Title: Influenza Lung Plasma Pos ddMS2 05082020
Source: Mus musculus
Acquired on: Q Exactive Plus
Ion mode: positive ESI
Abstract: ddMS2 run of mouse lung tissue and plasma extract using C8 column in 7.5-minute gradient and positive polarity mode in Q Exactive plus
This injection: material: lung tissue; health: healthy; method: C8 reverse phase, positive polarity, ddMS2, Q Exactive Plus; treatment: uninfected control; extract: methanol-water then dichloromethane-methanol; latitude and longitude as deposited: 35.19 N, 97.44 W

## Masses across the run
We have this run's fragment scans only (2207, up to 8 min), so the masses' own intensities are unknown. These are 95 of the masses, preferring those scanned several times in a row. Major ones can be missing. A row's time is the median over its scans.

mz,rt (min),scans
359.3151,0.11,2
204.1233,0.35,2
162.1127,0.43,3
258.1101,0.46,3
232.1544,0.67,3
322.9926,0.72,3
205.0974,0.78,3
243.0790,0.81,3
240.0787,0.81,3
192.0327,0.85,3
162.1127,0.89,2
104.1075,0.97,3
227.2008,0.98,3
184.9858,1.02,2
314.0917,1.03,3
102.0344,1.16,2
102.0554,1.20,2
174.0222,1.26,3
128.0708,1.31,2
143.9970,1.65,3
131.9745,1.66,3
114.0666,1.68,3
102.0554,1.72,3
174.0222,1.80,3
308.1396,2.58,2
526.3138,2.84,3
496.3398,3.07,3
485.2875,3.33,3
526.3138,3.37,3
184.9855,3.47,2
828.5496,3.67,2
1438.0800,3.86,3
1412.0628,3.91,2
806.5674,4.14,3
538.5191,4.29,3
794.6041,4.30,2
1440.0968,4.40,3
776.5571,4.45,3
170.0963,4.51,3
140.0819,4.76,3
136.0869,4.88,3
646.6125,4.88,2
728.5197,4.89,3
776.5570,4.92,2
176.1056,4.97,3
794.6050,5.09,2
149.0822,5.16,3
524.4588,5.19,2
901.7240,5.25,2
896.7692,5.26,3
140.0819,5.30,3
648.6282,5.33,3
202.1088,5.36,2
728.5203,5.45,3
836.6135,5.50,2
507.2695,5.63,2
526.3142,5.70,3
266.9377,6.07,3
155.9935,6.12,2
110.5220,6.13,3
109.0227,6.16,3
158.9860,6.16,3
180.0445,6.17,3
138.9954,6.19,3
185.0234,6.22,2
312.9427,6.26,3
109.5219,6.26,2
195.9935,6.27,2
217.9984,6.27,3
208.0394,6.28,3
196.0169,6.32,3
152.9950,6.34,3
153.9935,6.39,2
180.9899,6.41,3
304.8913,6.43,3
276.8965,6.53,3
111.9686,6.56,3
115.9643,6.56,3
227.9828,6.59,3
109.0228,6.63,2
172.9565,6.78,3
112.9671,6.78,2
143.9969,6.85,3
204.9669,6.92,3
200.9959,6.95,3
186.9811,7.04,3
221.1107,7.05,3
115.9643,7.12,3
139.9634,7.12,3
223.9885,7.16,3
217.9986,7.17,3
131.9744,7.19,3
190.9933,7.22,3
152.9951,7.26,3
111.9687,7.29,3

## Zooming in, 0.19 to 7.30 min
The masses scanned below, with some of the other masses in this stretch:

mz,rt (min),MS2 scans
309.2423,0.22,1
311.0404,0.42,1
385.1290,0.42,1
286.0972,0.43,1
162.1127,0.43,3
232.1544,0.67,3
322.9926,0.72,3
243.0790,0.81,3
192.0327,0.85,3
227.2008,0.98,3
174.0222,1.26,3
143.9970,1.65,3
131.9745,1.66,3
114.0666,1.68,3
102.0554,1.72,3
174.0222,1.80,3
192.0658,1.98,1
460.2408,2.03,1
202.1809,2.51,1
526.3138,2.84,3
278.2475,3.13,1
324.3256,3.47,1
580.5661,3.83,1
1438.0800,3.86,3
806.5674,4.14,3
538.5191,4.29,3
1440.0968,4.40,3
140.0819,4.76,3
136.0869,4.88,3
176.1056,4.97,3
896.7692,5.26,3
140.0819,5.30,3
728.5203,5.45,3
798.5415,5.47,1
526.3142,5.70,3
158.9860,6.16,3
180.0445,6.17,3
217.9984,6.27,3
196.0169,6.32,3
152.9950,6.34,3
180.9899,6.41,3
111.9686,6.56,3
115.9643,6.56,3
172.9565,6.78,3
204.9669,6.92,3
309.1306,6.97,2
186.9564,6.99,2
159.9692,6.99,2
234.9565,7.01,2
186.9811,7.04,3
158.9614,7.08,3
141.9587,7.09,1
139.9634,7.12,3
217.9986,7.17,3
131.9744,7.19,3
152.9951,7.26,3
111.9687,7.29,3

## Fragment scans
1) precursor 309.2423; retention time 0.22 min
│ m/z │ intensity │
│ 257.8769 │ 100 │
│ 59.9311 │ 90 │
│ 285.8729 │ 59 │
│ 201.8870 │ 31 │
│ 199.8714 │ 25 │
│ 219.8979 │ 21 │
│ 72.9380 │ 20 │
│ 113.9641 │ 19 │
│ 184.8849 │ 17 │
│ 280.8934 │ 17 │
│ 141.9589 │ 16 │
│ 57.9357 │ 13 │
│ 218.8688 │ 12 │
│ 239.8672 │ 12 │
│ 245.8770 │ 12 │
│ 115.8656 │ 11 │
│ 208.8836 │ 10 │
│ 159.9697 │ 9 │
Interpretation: Best ion formula, uncertain: C19H33O3+. This spectrum alone may not be enough to confirm it. Some main peaks are unassigned, so the spectrum may be mixed.

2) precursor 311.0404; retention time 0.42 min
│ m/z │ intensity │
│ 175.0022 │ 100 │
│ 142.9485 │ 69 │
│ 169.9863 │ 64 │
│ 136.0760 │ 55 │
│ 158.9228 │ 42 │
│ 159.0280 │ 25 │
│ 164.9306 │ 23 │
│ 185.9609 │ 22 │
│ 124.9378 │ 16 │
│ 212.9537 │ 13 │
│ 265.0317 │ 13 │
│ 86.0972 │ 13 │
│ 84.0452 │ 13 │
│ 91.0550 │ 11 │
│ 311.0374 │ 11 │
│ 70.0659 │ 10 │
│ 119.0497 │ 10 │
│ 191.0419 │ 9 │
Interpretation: Fragments with one fitting formula: 91.0550 C7H7+, 86.0972 C5H12N+, 84.0452 C4H6NO+, 70.0659 C4H8N+. No confident formula. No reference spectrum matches.

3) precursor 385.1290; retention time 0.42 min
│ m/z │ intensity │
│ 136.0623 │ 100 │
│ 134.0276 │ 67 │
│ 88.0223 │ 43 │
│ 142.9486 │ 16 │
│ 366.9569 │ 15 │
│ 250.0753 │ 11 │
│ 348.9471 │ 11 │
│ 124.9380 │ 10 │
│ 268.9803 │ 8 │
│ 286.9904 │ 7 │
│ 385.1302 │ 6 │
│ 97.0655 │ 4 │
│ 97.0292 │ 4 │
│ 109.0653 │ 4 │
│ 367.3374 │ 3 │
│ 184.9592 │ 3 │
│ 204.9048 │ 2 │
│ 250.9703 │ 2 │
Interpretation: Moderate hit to S-adenosylhomocysteine, Nc1ncnc2c1ncn2C1OC(CSCCC(N)C(=O)O)C(O)C1O; C14H20N6O5S as [M+H]+. The formula is firmer than the structure. (Nucleosides, nucleotides, and analogues / 5-deoxyribonucleosides).
Annotated peaks:
385.1302 = precursor
250.0753 = C9H16NO5S+
136.0623 = C5H6N5+
134.0276 = C4H8NO2S+
97.0292 = C5H5O2+
88.0223 = C3H6NS+

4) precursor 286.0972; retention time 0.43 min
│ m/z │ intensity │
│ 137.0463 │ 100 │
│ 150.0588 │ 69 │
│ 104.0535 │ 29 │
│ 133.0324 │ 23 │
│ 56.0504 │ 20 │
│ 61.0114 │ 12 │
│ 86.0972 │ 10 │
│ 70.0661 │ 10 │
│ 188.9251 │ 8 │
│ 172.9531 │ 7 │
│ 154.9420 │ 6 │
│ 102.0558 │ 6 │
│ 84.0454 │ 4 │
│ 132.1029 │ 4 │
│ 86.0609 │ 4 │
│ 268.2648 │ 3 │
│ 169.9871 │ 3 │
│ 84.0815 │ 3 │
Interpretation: Fragments with one fitting formula: 102.0558 C4H8NO2+, 86.0972 C5H12N+, 70.0661 C4H8N+, 56.0504 C3H6N+. No confident formula. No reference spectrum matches.

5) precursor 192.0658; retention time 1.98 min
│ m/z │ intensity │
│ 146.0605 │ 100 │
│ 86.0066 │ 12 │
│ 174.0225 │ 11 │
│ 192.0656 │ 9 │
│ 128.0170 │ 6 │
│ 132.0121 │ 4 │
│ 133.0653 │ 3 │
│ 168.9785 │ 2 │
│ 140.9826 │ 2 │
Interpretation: Tentatively 5-hydroxyindole-3-acetic acid, O=C(O)Cc1c[nH]c2ccc(O)cc12 or a related isomer (C10H9NO3, [M+H]+). (p = 0.67).
Annotated peaks:
192.0656 = precursor
146.0605 = C9H8NO+
Candidates for C10H9NO3 [M+H]+, with the chance of each:
5-hydroxyindole-3-acetic acid, O=C(O)Cc1c[nH]c2ccc(O)cc12, p=0.17
(2-oxo-2,3-dihydro-1H-indol-3-yl)acetic acid, O=C(O)CC1C(O)=Nc2ccccc21, p=0.07
other, p=0.76

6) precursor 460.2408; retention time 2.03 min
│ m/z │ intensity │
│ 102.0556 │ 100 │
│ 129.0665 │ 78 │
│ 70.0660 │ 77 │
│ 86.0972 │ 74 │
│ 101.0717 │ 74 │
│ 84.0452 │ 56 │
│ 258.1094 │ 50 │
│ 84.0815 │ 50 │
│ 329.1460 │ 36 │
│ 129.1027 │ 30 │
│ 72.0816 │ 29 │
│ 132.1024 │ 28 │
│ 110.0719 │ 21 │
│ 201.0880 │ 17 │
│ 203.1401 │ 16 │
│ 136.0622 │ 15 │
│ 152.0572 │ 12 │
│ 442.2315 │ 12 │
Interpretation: C19H34N5O8+; most likely C19H33N5O8 as [M+H]+. No structure assigned. (p = 0.98). Class: Carboxylic acids and derivatives.
Annotated peaks:
442.2315 = C19H32N5O7+
329.1460 = C13H21N4O6+
258.1094 = C10H16N3O5+
203.1401 = C9H19N2O3+
201.0880 = C8H13N2O4+
136.0622 = C5H6N5+
132.1024 = C6H14NO2+
129.1027 = C6H13N2O+
129.0665 = C5H9N2O2+
110.0719 = C5H8N3+
102.0556 = C4H8NO2+
101.0717 = C4H9N2O+
86.0972 = C5H12N+
84.0815 = C5H10N+
84.0452 = C4H6NO+
72.0816 = C4H10N+
70.0660 = C4H8N+

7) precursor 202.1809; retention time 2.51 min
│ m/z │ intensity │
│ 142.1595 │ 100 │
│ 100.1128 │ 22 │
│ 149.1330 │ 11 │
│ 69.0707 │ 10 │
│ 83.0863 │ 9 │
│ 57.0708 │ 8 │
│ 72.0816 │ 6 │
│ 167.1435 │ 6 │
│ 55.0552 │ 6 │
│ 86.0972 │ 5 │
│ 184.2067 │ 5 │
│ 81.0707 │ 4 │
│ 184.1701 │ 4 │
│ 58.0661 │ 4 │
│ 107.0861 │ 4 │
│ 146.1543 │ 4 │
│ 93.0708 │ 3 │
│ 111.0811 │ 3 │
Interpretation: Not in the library, but it fragments like Imagabalin (CCCC(C)CC(N)CC(=O)O) offset by +28.0313 = +C2H4. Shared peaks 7, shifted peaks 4. Formula C11H23NO2, [M+H]+. The link is tentative.
Annotated peaks:
167.1435 = C11H19O+
149.1330 = C11H17+
142.1595 = C9H20N+
111.0811 = C7H11O+
107.0861 = C8H11+
93.0708 = C7H9+
83.0863 = C6H11+
81.0707 = C6H9+
69.0707 = C5H9+
57.0708 = C4H9+
55.0552 = C4H7+

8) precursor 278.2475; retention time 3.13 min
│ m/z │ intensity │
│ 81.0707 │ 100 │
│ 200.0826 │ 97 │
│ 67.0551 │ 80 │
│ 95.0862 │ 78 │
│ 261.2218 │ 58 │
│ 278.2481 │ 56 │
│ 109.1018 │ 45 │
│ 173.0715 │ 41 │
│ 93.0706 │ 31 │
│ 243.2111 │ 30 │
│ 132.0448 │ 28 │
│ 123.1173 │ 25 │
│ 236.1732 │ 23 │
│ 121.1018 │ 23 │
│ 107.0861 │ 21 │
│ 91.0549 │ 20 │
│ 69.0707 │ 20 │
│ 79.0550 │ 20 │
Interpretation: Ion formula C18H32NO+; adduct and structure open. (p = 0.98).
Annotated peaks:
278.2481 = precursor
261.2218 = C18H29O+
243.2111 = C18H27+
123.1173 = C9H15+
121.1018 = C9H13+
109.1018 = C8H13+
107.0861 = C8H11+
95.0862 = C7H11+
93.0706 = C7H9+
91.0549 = C7H7+
81.0707 = C6H9+
79.0550 = C6H7+
69.0707 = C5H9+
67.0551 = C5H7+

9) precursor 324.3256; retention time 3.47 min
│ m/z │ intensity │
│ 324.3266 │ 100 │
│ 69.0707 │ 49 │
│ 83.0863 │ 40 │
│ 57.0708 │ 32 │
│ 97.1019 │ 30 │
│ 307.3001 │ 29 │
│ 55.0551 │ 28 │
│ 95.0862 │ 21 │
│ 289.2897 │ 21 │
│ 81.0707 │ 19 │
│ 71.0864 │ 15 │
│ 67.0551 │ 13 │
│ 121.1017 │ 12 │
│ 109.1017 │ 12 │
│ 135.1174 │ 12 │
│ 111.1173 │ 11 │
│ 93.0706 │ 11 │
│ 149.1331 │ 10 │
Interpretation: Ion formula C21H42NO+; adduct and structure open. (p = 1.00). Class: Fatty Acyls.
Annotated peaks:
324.3266 = precursor
307.3001 = C21H39O+
289.2897 = C21H37+
149.1331 = C11H17+
135.1174 = C10H15+
121.1017 = C9H13+
111.1173 = C8H15+
109.1017 = C8H13+
97.1019 = C7H13+
95.0862 = C7H11+
93.0706 = C7H9+
83.0863 = C6H11+
81.0707 = C6H9+
71.0864 = C5H11+
69.0707 = C5H9+
67.0551 = C5H7+
57.0708 = C4H9+
55.0551 = C4H7+

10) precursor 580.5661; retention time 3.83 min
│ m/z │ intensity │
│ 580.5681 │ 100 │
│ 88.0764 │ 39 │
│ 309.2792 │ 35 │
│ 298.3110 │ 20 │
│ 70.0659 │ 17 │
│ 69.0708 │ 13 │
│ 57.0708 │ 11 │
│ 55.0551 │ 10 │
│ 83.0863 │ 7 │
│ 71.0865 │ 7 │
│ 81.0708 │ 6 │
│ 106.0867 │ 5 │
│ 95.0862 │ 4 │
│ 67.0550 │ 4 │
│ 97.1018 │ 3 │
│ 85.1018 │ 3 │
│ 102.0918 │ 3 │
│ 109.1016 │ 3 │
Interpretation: Best ion formula, uncertain: C37H74NO3+. (p = 0.71).
Annotated peaks:
580.5681 = precursor
309.2792 = C20H37O2+
298.3110 = C19H40NO+
109.1016 = C8H13+
106.0867 = C4H12NO2+
102.0918 = C5H12NO+
97.1018 = C7H13+
95.0862 = C7H11+
88.0764 = C4H10NO+
85.1018 = C6H13+
83.0863 = C6H11+
81.0708 = C6H9+
71.0865 = C5H11+
70.0659 = C4H8N+
69.0708 = C5H9+
67.0550 = C5H7+
57.0708 = C4H9+
55.0551 = C4H7+
Candidates for C37H74NO3 [M]+, with the chance of each:
CCCCCCCCC=CCCCCCCCC(=O)OCC[N+](C)(CCO)CCCCCCCCCCCCCC (in silico), p=0.15
other, p=0.85

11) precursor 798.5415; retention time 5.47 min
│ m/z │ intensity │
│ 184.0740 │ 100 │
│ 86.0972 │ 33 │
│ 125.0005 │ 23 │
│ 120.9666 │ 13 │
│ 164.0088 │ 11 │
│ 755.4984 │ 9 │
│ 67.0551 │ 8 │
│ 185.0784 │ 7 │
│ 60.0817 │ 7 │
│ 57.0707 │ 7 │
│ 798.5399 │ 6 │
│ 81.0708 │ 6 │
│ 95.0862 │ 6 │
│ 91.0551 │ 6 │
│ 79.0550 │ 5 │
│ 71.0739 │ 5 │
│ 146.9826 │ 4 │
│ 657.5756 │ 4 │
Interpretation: Ion formula C45H78NNaO7P+; adduct and structure open. (p = 0.95). Class: Glycerophospholipids. Another ion of the same compound would help confirm this.
Annotated peaks:
798.5399 = precursor
164.0088 = C2H8NNaO4P+
146.9826 = C2H5NaO4P+
95.0862 = C7H11+
91.0551 = C7H7+
86.0972 = C5H12N+
81.0708 = C6H9+
79.0550 = C6H7+
67.0551 = C5H7+
60.0817 = C3H10N+
57.0707 = C4H9+

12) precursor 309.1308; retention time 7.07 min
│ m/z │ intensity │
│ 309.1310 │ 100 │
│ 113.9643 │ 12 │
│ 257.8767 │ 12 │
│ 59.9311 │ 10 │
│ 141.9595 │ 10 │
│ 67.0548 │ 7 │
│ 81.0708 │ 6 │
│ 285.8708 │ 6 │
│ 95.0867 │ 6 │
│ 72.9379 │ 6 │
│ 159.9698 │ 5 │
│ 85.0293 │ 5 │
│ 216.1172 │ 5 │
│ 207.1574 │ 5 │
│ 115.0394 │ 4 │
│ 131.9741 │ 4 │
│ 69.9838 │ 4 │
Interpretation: Best ion formula, uncertain: C14H22NaO6+. Another ion of the same compound would help confirm this.

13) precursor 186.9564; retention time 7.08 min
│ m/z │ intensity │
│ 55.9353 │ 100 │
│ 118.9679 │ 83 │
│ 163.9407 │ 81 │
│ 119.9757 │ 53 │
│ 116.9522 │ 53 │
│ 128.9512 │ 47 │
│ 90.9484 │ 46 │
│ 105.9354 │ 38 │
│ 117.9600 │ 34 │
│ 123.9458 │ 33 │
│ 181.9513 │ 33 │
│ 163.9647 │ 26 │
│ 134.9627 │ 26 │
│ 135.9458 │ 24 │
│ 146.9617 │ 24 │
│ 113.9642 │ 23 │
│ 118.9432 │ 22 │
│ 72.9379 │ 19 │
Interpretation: Reads as inorganic or metal-containing ion. (p = 0.80)

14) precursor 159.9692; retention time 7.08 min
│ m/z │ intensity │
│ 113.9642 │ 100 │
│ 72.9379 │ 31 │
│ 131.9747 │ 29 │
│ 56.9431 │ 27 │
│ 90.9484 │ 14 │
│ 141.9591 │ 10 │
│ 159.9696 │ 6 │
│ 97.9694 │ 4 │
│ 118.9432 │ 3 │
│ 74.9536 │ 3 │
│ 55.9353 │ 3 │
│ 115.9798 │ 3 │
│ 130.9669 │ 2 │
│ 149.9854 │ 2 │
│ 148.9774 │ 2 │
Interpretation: Reads as inorganic or metal-containing ion. (p = 0.80)

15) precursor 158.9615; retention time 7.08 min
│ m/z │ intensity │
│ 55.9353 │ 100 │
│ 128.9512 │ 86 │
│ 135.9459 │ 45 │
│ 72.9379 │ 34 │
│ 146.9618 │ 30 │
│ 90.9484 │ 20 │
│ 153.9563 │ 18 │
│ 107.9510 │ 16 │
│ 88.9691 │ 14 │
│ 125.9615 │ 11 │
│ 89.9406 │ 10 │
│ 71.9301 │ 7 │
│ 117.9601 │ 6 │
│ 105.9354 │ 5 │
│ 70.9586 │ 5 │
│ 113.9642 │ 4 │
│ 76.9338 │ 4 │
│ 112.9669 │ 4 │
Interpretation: Reads as salt cluster ion. (p = 0.80)

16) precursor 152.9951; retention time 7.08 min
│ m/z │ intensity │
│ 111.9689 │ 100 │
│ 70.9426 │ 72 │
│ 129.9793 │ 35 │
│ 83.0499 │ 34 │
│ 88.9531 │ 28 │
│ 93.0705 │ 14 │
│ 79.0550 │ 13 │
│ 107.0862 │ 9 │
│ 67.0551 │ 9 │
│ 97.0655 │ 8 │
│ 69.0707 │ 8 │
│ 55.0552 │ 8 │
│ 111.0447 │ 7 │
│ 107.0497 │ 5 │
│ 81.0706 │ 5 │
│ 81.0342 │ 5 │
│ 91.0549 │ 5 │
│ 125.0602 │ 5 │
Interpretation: No confident formula. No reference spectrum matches.

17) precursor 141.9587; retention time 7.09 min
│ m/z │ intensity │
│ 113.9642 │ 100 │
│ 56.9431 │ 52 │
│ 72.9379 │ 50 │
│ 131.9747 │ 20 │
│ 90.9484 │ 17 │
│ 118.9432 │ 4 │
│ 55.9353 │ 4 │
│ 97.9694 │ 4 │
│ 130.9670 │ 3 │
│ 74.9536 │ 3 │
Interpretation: Reads as inorganic or metal-containing ion. (p = 0.80)

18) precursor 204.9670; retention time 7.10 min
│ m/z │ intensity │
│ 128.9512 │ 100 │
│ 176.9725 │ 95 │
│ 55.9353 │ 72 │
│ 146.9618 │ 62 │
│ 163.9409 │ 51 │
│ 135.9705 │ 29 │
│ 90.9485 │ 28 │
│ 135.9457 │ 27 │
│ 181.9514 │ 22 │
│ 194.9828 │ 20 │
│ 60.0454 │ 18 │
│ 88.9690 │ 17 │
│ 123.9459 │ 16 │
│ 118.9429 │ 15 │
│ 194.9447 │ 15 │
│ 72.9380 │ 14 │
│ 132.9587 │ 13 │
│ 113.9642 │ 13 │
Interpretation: Reads as inorganic or metal-containing ion. (p = 0.80)

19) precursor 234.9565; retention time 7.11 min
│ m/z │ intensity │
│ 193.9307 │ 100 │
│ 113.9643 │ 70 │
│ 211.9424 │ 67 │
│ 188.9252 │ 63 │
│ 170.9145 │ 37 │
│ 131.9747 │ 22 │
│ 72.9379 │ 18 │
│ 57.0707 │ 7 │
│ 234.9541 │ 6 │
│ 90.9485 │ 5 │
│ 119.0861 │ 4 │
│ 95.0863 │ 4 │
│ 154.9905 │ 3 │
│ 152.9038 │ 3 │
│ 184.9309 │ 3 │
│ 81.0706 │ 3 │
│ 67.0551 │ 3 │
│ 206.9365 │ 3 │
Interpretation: Reads as inorganic or metal-containing ion. (p = 0.80)

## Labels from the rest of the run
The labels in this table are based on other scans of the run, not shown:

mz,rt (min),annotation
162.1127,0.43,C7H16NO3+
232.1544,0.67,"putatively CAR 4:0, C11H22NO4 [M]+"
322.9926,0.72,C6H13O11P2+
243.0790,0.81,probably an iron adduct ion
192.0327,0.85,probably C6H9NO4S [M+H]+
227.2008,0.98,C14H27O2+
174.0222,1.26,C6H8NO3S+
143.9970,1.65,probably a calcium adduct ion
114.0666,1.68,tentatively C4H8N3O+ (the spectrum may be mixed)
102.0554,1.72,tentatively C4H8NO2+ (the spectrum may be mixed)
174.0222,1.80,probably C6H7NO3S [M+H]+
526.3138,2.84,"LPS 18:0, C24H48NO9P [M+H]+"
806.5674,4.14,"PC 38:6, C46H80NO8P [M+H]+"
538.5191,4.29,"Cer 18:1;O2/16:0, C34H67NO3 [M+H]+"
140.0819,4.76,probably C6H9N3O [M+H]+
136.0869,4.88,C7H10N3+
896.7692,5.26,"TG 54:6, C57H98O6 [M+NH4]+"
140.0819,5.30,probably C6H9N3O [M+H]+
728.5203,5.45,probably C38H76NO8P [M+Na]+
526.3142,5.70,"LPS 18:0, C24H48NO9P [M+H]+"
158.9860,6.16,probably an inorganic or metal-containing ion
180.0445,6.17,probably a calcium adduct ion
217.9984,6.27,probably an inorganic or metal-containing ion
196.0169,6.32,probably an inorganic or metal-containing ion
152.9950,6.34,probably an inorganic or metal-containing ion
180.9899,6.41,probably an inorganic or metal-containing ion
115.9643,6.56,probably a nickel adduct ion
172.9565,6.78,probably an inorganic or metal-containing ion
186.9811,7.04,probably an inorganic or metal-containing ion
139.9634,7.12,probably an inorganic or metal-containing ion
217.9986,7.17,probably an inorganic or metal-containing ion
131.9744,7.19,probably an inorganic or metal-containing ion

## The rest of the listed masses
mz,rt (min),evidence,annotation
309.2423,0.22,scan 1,tentatively C19H33O3+ (the spectrum may be mixed)
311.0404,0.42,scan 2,unlabelled
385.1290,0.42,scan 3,"tentatively S-adenosylhomocysteine or an isomer, C14H20N6O5S [M+H]+"
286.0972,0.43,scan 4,unlabelled
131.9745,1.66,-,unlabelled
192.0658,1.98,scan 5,"tentatively 5-hydroxyindole-3-acetic acid or an isomer, C10H9NO3 [M+H]+"
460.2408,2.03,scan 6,probably C19H33N5O8 [M+H]+
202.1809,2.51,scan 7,probably C11H23NO2 [M+H]+
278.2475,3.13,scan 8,C18H32NO+
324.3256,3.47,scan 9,C21H42NO+
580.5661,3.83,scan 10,tentatively C37H74NO3+
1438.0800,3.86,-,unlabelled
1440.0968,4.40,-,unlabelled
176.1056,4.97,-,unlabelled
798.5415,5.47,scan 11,probably C45H78NNaO7P+
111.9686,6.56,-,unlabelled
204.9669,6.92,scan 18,probably an inorganic or metal-containing ion
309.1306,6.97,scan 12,tentatively C14H22NaO6+
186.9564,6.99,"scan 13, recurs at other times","probably an inorganic or metal-containing ion (perhaps background, or a peak's tail)"
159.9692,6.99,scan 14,probably an inorganic or metal-containing ion
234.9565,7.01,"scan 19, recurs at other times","probably an inorganic or metal-containing ion (perhaps background, or a peak's tail)"
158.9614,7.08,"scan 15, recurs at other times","probably a salt cluster ion (perhaps background, or a peak's tail)"
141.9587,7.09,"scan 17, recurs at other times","probably an inorganic or metal-containing ion (perhaps background, or a peak's tail)"
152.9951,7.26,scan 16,unlabelled
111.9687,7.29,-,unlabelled